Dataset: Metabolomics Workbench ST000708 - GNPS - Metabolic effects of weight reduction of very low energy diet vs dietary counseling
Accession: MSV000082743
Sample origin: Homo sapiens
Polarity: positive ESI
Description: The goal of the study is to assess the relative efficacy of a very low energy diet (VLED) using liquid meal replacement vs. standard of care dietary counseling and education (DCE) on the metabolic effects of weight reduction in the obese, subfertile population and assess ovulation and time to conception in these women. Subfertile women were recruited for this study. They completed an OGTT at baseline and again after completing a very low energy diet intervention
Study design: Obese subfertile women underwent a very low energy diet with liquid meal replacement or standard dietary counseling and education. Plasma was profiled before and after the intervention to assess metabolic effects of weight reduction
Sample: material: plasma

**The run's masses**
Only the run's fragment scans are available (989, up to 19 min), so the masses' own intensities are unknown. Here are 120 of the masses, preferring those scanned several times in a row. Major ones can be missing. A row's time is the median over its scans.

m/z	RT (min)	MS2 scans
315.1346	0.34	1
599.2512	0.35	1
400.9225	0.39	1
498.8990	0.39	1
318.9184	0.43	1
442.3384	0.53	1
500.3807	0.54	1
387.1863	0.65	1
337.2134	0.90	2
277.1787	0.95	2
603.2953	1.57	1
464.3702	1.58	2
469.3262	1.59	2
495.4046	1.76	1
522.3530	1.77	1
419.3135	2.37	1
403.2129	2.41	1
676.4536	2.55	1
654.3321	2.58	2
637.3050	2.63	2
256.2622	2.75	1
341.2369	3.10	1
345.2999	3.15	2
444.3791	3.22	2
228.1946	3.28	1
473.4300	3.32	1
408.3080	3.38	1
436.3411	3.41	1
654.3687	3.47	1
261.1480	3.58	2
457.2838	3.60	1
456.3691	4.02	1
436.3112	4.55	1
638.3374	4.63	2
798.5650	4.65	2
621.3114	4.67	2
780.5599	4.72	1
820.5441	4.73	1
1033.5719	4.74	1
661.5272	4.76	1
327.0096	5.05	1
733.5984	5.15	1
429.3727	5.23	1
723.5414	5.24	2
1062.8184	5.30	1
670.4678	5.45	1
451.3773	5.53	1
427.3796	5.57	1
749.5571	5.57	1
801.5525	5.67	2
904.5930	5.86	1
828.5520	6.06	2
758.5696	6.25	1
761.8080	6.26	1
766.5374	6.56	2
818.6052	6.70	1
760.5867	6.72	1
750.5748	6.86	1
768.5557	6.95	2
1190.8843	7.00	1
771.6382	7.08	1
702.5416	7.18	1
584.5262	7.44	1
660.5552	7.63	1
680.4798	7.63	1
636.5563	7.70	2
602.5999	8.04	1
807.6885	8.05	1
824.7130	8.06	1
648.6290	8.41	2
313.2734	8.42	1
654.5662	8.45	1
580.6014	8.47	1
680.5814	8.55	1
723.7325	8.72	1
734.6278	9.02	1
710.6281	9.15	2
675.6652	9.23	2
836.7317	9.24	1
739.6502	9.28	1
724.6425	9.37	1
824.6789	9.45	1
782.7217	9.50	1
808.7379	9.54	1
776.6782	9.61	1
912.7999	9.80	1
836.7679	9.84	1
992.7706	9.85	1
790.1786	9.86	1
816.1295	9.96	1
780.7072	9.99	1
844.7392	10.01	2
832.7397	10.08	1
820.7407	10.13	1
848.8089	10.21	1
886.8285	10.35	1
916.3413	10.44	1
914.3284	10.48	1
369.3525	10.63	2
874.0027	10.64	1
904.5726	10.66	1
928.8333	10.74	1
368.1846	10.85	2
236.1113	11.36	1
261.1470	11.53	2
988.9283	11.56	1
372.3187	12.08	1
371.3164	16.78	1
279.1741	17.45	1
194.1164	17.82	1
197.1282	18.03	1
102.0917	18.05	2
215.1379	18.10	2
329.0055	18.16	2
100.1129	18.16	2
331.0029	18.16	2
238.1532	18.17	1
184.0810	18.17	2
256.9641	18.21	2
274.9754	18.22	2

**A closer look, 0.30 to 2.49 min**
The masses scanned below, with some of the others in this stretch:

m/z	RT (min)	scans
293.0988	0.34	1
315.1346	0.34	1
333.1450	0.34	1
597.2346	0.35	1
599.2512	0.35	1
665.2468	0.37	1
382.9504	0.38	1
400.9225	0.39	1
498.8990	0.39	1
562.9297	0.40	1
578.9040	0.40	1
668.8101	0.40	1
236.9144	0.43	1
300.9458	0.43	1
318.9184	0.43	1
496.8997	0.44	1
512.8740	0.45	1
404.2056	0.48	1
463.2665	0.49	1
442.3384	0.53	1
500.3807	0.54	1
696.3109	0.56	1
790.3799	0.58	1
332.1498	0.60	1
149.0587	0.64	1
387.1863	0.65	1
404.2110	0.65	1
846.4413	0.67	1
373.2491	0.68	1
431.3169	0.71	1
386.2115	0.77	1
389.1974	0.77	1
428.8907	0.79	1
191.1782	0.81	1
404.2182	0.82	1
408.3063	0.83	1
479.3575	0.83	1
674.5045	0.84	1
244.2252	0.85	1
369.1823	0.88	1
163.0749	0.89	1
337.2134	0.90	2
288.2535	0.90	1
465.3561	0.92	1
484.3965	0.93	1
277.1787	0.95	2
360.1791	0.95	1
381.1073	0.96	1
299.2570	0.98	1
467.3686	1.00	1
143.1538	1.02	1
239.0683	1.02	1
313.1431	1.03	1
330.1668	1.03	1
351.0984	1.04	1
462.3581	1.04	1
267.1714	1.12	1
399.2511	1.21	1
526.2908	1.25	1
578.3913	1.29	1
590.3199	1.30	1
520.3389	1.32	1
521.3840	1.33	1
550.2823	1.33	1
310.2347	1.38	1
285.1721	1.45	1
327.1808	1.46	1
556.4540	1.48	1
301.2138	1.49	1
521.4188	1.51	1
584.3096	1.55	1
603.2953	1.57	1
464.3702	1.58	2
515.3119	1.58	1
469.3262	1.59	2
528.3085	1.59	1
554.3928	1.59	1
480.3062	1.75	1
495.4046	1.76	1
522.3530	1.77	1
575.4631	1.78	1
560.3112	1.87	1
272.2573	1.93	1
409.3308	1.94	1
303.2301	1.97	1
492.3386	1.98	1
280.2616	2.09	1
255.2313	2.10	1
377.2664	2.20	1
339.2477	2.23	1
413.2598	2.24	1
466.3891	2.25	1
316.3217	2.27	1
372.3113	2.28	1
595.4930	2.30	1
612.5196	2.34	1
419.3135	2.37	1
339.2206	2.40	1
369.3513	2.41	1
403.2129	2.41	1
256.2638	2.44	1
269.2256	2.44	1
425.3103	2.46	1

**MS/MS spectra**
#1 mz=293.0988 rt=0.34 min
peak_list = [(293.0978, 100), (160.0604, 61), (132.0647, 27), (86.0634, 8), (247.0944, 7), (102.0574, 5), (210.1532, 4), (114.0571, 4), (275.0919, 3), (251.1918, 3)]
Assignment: C10H16N2O8, seen as [M+H]+. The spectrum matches EDTA, O=C(O)CN(CCN(CC(=O)O)CC(=O)O)CC(=O)O (MSI level 2). Compound class: Carboxylic acids and derivatives.
Annotated peaks:
  132.0647 = C5H10NO3+
  160.0604 = C6H10NO4+ (*CCN(CC(=O)O)CC(=O)O)
  247.0944 = C9H15N2O6+ (CH2O2 lost)
  293.0978 = C10H17N2O8+ precursor

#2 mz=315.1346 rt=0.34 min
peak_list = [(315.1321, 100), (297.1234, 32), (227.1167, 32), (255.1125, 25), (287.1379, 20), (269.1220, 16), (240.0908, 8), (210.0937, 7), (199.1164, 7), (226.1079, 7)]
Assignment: C17H19N2O4+; most likely C17H18N2O4 as [M+H]+. No structure assigned. (p = 0.90).
Structure candidates for C17H18N2O4 [M+H]+, most likely first:
  18% C=CC1=C(C)C(=O)NC1=Cc1[nH]c(C=O)c(CCC(=O)O)c1C
  9% C=CC1=C(C)C(=Cc2[nH]c(C=O)c(CCC(=O)O)c2C)NC1=O
  73% something else
Annotated peaks:
  226.1079 = C11H16NO4+ (C6H3N lost)
  227.1167 = C14H15N2O+ (C3H4O3 lost)
  240.0908 = C14H12N2O2+•
  255.1125 = C15H15N2O2+ (C2H4O2 lost)
  287.1379 = C16H19N2O3+ (CO lost)
  297.1234 = C17H17N2O3+ (H2O lost)
  315.1321 = C17H19N2O4+ precursor

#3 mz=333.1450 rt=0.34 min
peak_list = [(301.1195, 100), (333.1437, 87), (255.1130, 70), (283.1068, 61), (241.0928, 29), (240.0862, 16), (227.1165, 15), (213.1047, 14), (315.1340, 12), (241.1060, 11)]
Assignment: C17H21N2O5+; most likely C17H20N2O5 as [M+H]+. No structure assigned. (p = 0.92).
Annotated peaks:
  227.1165 = C14H15N2O+
  240.0862 = C11H14NO5+ (C6H7N lost)
  241.0928 = C11H15NO5+•
  241.1060 = C12H17O5+ (C5H4N2 lost)
  255.1130 = C15H15N2O2+ (C2H6O3 lost)
  283.1068 = C16H15N2O3+
  301.1195 = C16H17N2O4+ (CH4O lost)
  315.1340 = C17H19N2O4+ (H2O lost)
  333.1437 = C17H21N2O5+ precursor

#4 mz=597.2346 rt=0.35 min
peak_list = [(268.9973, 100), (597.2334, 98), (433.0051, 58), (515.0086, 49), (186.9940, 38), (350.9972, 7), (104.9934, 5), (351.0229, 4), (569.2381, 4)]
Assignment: Best ion formula, uncertain: C33H33N4O7+. Another ion of the same compound would help confirm this.

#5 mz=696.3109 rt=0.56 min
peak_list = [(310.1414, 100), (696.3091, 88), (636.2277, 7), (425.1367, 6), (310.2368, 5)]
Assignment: [M+H]+ of C40H45N3O6S; best candidate, uncertain: Predorine, CN(C)c1ccc2c(SCC(=O)OCC(=O)C3(O)CCC4C5CCC6=CC(=O)C=CC6(C)C5C(=O)CC43C)c3ccc(N(C)C)cc3nc2c1. (p = 0.63).
Structure candidates for C40H45N3O6S [M+H]+, most likely first:
  63% Predorine, CN(C)c1ccc2c(SCC(=O)OCC(=O)C3(O)CCC4C5CCC6=CC(=O)C=CC6(C)C5C(=O)CC43C)c3ccc(N(C)C)cc3nc2c1
  37% something else
Annotated peaks:
  310.2368 = C18H32NO3+
  425.1367 = C27H21O5+
  696.3091 = C40H46N3O6S+ precursor

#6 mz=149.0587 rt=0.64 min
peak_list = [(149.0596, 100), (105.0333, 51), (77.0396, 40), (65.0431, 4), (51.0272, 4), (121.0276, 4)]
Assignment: The ion is C9H9O2+. (p = 1.00).
Annotated peaks:
  77.0396 = C6H5+ (C3H4O2 lost)
  105.0333 = C7H5O+ (C2H4O lost)
  121.0276 = C7H5O2+ (C2H4 lost)
  149.0596 = C9H9O2+ precursor

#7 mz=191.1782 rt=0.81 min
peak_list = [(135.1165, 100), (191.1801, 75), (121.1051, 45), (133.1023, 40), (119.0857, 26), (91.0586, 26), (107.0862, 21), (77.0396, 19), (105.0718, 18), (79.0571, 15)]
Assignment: Best ion formula, uncertain: C14H23+. The call may need more than this one scan. (p = 0.55).
Annotated peaks:
  77.0396 = C6H5+
  107.0862 = C8H11+ (C6H12 lost)
  119.0857 = C9H11+ (C5H12 lost)
  133.1023 = C10H13+ (C4H10 lost)
  135.1165 = C10H15+ (C4H8 lost)
  191.1801 = C14H23+ precursor

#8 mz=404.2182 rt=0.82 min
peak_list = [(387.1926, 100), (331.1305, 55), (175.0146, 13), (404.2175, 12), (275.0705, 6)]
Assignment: Reads as metal adduct ion. (p = 0.57)

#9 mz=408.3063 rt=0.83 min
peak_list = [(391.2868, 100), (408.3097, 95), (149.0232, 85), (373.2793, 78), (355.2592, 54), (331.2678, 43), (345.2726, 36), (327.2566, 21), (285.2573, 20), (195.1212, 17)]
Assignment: No annotation.

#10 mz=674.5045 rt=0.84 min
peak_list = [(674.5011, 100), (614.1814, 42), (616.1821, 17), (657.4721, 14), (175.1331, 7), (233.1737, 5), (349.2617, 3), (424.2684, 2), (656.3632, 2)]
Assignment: Best ion formula, uncertain: C33H72NO12+.

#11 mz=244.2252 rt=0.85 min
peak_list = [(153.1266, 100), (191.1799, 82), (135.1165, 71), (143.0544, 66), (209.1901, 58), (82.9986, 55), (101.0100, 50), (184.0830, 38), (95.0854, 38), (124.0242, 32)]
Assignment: No confident match or formula.

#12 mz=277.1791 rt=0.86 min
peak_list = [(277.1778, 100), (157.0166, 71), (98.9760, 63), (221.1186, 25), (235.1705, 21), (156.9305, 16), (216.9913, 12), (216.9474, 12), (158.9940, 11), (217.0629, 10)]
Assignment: Best ion formula, uncertain: C17H25O3+. Another ion of the same compound would help confirm this.

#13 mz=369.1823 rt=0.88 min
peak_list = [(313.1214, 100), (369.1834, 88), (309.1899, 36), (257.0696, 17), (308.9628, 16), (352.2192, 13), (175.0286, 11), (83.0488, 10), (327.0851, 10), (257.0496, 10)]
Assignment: Best ion formula, uncertain: C21H25N2O4+.

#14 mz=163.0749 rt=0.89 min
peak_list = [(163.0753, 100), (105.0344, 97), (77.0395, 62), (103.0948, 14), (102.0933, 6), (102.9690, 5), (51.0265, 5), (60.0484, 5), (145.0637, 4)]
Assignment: Formula candidates: C10H11O2+, score 0.94. If C10H11O2+: peaks explained: 145.0637 C10H9O+, 105.0344 C7H5O+, 77.0395 C6H5+.

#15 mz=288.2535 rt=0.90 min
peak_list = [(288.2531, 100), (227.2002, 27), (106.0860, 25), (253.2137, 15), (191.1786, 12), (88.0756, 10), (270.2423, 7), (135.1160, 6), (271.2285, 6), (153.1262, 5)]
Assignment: [M+H]+ of C16H33NO3; a weak lead is Lauryl diethanolamide, CCCCCCCCCCCC(=O)N(CCO)CCO or something close to it. (p = 0.62). Likely class: Fatty Acyls.
Annotated peaks:
  88.0756 = C4H10NO+
  106.0860 = C4H12NO2+
  135.1160 = C10H15+
  191.1786 = C14H23+
  227.2002 = C14H27O2+ (C2H7NO lost)
  270.2423 = C16H32NO2+ (H2O lost)
  271.2285 = C16H31O3+ (NH3 lost)
  288.2531 = C16H34NO3+ precursor

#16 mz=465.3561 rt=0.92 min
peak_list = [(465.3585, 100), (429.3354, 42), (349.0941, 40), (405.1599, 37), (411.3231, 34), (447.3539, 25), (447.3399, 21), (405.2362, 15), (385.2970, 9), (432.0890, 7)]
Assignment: Best ion formula, uncertain: C28H49O5+.

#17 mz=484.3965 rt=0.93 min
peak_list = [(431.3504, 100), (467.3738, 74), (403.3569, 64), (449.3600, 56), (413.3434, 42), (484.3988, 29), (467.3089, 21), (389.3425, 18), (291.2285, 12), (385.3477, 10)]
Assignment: Best ion formula, uncertain: C28H54NO5+. (p = 0.69).
Annotated peaks:
  385.3477 = C27H45O+
  389.3425 = C26H45O2+
  403.3569 = C27H47O2+
  413.3434 = C28H45O2+
  431.3504 = C28H47O3+ (2 H2O + NH3 lost)
  449.3600 = C28H49O4+ (H2O + NH3 lost)
  467.3738 = C28H51O5+ (NH3 lost)
  484.3988 = C28H54NO5+ precursor

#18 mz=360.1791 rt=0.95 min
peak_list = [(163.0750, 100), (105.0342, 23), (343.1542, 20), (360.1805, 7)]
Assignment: [M+NH4]+ of C20H22O5; a weak lead is Di(propylene glycol) dibenzoate, CC(COCC(C)OC(=O)c1ccccc1)OC(=O)c1ccccc1 or something close to it. (p = 0.58).
Structure candidates for C20H22O5 [M+NH4]+, most likely first:
  40% Di(propylene glycol) dibenzoate, CC(COCC(C)OC(=O)c1ccccc1)OC(=O)c1ccccc1
  8% 3-(3-benzoyloxypropoxy)propyl benzoate, O=C(OCCCOCCCOC(=O)c1ccccc1)c1ccccc1
  4% 2-(2-benzoyloxypropoxy)propyl benzoate, CC(COC(=O)c1ccccc1)OCC(C)OC(=O)c1ccccc1
  3% 2-(1-benzoyloxypropan-2-yloxy)propyl benzoate, CC(COC(=O)c1ccccc1)OC(C)COC(=O)c1ccccc1
  45% something else
Annotated peaks:
  105.0342 = C7H5O+
  163.0750 = C10H11O2+
  343.1542 = C20H23O5+ (NH3 lost)
  360.1805 = C20H26NO5+ precursor

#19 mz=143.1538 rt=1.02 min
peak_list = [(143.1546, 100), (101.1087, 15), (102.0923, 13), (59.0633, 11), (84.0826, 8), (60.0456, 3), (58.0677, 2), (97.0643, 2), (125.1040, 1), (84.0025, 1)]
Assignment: Best ion formula, uncertain: C8H19N2+. The call may need more than this one scan.

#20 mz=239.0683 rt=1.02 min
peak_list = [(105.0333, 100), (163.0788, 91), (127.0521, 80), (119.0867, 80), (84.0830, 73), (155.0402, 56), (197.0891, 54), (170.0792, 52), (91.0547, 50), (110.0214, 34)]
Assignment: [M+Na]+ of C13H12O3; best candidate, uncertain: 2-(naphthalen-2-yloxy)propanoic acid, CC(Oc1ccc2ccccc2c1)C(=O)O.

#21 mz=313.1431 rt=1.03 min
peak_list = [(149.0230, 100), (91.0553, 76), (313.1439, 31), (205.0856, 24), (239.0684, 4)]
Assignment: [M+H]+ of C19H20O4; probably Benzyl butyl phthalate, CCCCOC(=O)c1ccccc1C(=O)OCc1ccccc1 or a near isomer. (p = 0.81). Likely class: Benzene and substituted derivatives.
Structure candidates for C19H20O4 [M+H]+, most likely first:
  45% Benzyl butyl phthalate, CCCCOC(=O)c1ccccc1C(=O)OCc1ccccc1
  55% something else
Annotated peaks:
  91.0553 = C7H7+
  149.0230 = C8H5O3+
  205.0856 = C12H13O3+
  313.1439 = C19H21O4+ precursor

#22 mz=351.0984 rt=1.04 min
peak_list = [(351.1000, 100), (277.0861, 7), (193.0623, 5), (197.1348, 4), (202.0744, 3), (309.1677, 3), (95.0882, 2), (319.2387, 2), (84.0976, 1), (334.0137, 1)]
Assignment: Elutes with scan 21, and together they fit one molecule, C19H20O4, as [M+H]+ there and [M+K]+ here. The ion is then C19H20KO4+.

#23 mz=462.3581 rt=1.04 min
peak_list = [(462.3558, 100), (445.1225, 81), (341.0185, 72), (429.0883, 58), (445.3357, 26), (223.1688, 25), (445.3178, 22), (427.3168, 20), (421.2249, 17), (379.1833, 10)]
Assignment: Reads as siloxane background ion. (p = 0.95)

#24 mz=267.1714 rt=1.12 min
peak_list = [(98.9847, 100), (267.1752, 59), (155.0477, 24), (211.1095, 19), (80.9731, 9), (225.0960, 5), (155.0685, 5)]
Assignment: Precursor loses C4H8 to 211.1095. Formula candidates: C12H28O4P+, score 0.40. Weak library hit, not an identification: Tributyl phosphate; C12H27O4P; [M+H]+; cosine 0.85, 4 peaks.

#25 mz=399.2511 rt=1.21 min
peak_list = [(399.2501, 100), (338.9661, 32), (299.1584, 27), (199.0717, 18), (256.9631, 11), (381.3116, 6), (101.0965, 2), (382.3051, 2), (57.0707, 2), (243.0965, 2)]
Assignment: Best ion formula, uncertain: C18H40O7P+.

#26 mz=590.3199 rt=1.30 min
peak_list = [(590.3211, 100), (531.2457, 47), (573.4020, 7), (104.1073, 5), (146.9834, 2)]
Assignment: Likely the lipid LPC 22:6 (C30H50NO7P, [M+Na]+). (p = 0.74).
Annotated peaks:
  104.1073 = C5H14NO+
  146.9834 = C4H4O4P+
  531.2457 = C27H41NaO7P+ (C3H9N lost)
  590.3211 = C30H50NNaO7P+ precursor

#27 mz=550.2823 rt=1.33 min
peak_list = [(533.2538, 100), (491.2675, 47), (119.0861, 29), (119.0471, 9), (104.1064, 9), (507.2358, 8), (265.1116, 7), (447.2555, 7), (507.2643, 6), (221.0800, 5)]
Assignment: Precursor loses NH3 to 533.2538. By mass alone: 119.0861 C9H11+, 104.1064 C5H14NO+.

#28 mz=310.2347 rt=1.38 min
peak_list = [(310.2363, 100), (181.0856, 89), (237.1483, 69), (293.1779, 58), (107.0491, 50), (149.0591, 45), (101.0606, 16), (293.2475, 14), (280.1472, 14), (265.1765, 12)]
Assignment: Precursor loses C2H7N to 265.1765. By mass alone: 101.0606 C5H9O2+.

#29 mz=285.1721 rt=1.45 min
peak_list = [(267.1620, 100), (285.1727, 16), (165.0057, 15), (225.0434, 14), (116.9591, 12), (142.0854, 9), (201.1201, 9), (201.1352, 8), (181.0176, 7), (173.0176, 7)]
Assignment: Precursor loses H2O to 267.1620. Formula candidates: C14H26N2O2P+, score 0.60; C16H21N4O+, score 0.14. The first would be C14H25N2O2P as [M+H]+.

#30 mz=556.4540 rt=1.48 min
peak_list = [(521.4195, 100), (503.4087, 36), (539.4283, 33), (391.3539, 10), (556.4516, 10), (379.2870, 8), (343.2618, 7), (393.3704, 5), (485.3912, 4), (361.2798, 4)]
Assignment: Best ion formula, uncertain: C32H62NO6+. (p = 0.59).
Structure candidates for C32H58O6 [M+NH4]+, most likely first:
  34% 13,20-dioxodotriacontanedioic acid, O=C(O)CCCCCCCCCCCC(=O)CCCCCCC(=O)CCCCCCCCCCCC(=O)O
  66% something else
Annotated peaks:
  393.3704 = C26H49O2+
  503.4087 = C32H55O4+ (2 H2O + NH3 lost)
  521.4195 = C32H57O5+ (H2O + NH3 lost)
  539.4283 = C32H59O6+ (NH3 lost)
  556.4516 = C32H62NO6+ precursor

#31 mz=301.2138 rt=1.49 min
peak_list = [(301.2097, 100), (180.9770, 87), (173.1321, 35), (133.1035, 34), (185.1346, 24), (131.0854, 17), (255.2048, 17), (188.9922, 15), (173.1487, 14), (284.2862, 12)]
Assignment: By mass alone: 173.1321 C13H17+, 131.0854 C10H11+.

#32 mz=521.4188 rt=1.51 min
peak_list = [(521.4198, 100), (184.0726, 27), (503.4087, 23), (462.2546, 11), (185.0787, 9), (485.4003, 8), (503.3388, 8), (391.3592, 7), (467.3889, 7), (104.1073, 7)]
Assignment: Precursor loses H2O to 503.4087, 2 H2O to 485.4003, 3 H2O to 467.3889. By mass alone: 104.1073 C5H14NO+. Often a marker: 104.1073 (choline); isomers are possible.

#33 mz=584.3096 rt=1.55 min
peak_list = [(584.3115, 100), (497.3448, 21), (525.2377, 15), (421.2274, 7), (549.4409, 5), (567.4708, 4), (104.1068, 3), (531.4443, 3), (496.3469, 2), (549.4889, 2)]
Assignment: Precursor loses C3H9N to 525.2377. By mass alone: 104.1068 C5H14NO+.

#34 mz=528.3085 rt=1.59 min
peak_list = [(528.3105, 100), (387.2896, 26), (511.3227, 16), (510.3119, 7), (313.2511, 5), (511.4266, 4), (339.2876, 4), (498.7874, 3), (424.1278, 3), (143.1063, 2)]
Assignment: Level 3: LPE 22:5 | C27H46NO7P | [M+H]+.
Annotated peaks:
  143.1063 = C8H15O2+
  313.2511 = C22H33O+
  339.2876 = C21H39O3+
  387.2896 = C25H39O3+
  528.3105 = C27H47NO7P+ precursor

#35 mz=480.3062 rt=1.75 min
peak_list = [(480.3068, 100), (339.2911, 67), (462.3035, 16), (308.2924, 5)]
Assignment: lysophosphatidylethanolamine; LPE 18:1; C23H46NO7P; [M+H]+.
Annotated peaks:
  339.2911 = C21H39O3+
  480.3068 = C23H47NO7P+ precursor

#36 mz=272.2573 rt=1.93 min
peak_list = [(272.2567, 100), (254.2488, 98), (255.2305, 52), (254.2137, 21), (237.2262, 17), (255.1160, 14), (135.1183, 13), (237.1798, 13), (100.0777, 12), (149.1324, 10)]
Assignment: The ion is C16H34NO2+. (p = 0.94).
Annotated peaks:
  149.1324 = C11H17+
  254.2488 = C16H32NO+ (H2O lost)
  255.2305 = C16H31O2+ (NH3 lost)
  272.2567 = C16H34NO2+ precursor

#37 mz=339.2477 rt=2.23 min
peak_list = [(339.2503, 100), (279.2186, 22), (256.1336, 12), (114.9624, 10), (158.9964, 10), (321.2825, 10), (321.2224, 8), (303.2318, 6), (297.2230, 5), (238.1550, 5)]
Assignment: Unassigned.

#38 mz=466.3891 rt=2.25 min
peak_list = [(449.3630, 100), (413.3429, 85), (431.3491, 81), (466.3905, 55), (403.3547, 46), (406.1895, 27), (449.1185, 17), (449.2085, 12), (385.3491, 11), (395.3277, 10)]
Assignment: Tentatively the lipid FA 28:4;O2 (C28H48O4, [M+NH4]+). (p = 0.55).
Annotated peaks:
  385.3491 = C27H45O+
  403.3547 = C27H47O2+ (CH5NO2 lost)
  413.3429 = C28H45O2+ (2 H2O + NH3 lost)
  431.3491 = C28H47O3+ (H2O + NH3 lost)
  449.3630 = C28H49O4+ (NH3 lost)
  466.3905 = C28H52NO4+ precursor

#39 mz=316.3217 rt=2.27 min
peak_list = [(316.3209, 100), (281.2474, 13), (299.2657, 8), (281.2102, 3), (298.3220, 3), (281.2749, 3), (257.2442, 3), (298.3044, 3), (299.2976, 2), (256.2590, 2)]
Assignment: Best ion formula, uncertain: C19H42NO2+.

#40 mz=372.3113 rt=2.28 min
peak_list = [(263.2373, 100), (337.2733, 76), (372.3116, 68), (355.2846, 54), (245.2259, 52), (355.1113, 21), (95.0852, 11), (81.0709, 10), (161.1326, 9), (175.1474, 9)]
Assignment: The ion is C21H42NO4+. (p = 1.00). Likely class: Fatty Acyls.
Annotated peaks:
  81.0709 = C6H9+
  95.0852 = C7H11+
  161.1326 = C12H17+
  175.1474 = C13H19+
  245.2259 = C18H29+
  263.2373 = C18H31O+
  337.2733 = C21H37O3+ (H2O + NH3 lost)
  355.2846 = C21H39O4+ (NH3 lost)
  372.3116 = C21H42NO4+ precursor

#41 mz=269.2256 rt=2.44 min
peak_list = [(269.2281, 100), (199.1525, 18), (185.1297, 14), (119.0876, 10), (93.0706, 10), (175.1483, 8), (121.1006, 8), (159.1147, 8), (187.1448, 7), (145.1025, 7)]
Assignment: The ion is C20H29+.

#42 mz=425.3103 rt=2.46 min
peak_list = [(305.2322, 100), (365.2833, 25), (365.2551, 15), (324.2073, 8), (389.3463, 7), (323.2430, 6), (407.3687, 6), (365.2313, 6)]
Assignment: Formula candidates: C21H45O8+, score 0.16.

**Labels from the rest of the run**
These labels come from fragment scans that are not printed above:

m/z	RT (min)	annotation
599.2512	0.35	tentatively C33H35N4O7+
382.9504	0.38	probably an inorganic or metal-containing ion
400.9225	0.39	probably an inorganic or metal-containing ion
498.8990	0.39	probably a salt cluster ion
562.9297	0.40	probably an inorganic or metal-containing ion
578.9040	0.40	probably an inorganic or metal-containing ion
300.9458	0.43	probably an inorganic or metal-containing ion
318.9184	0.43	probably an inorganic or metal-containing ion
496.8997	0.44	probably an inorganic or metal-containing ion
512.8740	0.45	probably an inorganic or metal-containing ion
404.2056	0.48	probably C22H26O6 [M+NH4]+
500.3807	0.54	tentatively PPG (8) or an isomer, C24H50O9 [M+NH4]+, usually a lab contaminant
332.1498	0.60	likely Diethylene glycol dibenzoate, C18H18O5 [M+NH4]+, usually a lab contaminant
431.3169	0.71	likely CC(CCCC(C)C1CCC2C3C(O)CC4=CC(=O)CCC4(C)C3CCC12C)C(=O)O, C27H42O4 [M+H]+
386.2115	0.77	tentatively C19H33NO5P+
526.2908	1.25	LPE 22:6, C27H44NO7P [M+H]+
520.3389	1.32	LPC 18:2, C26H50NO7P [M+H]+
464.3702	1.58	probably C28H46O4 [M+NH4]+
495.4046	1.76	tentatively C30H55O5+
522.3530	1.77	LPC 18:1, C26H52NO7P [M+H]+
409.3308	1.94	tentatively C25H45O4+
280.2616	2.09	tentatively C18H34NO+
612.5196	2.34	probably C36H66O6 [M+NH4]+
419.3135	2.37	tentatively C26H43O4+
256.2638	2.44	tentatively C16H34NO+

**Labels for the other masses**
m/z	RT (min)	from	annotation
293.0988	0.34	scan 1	putatively EDTA, C10H16N2O8 [M+H]+, usually a lab contaminant
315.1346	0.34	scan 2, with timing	probably [M+H-H2O]+ of the molecule that gives 333.1450 (C17H20N2O5)
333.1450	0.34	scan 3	probably C17H20N2O5 [M+H]+
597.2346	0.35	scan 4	tentatively C33H33N4O7+
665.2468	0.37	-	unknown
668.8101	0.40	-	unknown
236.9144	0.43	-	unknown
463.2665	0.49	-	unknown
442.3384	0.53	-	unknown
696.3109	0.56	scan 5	tentatively Predorine, C40H45N3O6S [M+H]+
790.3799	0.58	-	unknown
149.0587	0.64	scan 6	C9H9O2+
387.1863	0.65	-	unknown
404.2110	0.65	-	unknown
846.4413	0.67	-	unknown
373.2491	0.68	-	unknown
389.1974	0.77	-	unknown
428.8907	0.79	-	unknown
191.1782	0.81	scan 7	tentatively C14H23+
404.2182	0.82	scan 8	probably a metal adduct ion
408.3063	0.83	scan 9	unknown
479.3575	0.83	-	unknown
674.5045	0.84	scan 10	tentatively C33H72NO12+
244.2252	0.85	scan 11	unknown
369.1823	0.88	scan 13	tentatively C21H25N2O4+
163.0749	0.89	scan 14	unknown
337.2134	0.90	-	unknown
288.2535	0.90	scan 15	tentatively Lauryl diethanolamide or an isomer, C16H33NO3 [M+H]+, usually a lab contaminant
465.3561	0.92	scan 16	tentatively C28H49O5+
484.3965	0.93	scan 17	tentatively C28H54NO5+
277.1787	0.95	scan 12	tentatively C17H25O3+
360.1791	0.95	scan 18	tentatively Di(propylene glycol) dibenzoate or an isomer, C20H22O5 [M+NH4]+, usually a lab contaminant
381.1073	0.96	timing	probably [M+K]+ of the molecule that gives 360.1791 (tentatively Di(propylene glycol) dibenzoate or an isomer), usually a lab contaminant
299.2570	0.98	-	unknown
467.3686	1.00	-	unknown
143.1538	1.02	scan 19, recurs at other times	tentatively C8H19N2+ (perhaps background, or a peak's tail)
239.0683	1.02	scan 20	tentatively 2-(naphthalen-2-yloxy)propanoic acid, C13H12O3 [M+Na]+
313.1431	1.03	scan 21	likely Benzyl butyl phthalate or an isomer, C19H20O4 [M+H]+, usually a lab contaminant
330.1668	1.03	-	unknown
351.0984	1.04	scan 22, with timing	probably [M+K]+ of the molecule that gives 313.1431 (likely Benzyl butyl phthalate or an isomer), usually a lab contaminant
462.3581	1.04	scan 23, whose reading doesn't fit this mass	unknown
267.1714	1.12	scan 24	unknown
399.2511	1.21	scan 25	tentatively C18H40O7P+
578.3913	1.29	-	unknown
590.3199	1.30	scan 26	likely LPC 22:6, C30H50NO7P [M+Na]+
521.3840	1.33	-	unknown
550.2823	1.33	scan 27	unknown
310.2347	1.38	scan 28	unknown
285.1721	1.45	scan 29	unknown
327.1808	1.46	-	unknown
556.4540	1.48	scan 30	tentatively C32H62NO6+
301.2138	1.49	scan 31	unknown
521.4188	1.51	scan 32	unknown
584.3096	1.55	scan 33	unknown
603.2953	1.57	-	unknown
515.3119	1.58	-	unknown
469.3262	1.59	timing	probably [M+Na]+ of the molecule that gives 464.3702 (C28H46O4)
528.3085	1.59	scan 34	LPE 22:5, C27H46NO7P [M+H]+
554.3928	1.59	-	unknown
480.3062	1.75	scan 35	LPE 18:1, C23H46NO7P [M+H]+
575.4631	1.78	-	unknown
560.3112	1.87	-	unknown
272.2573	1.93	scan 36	C16H34NO2+
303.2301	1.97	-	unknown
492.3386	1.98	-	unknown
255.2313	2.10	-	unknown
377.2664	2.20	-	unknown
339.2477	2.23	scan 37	unknown
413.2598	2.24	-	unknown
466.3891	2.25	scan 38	tentatively FA 28:4;O2, C28H48O4 [M+NH4]+
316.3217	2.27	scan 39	tentatively C19H42NO2+
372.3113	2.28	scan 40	C21H42NO4+
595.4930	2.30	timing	probably [M+H]+ of the molecule that gives 612.5196 (C36H66O6)
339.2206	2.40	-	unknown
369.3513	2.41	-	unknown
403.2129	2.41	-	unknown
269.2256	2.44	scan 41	probably C20H29+
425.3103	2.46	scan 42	unknown

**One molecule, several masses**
- At 0.34 min, 2 masses probably come from one molecule, C17H20N2O5: 333.1450 [M+H]+ and 315.1346 [M+H-H2O]+.
- At 0.95 min, 2 masses probably come from one molecule, tentatively Di(propylene glycol) dibenzoate or an isomer (C20H22O5), usually a lab contaminant: 360.1791 [M+NH4]+ and 381.1073 [M+K]+.
- At 1.03 min, 2 masses probably come from one molecule, likely Benzyl butyl phthalate or an isomer (C19H20O4), usually a lab contaminant: 313.1431 [M+H]+ and 351.0984 [M+K]+.
- At 1.58 min, 2 masses probably come from one molecule, C28H46O4: 464.3702 [M+NH4]+ and 469.3262 [M+Na]+.
- At 2.34 min, 2 masses probably come from one molecule, C36H66O6: 612.5196 [M+NH4]+ and 595.4930 [M+H]+.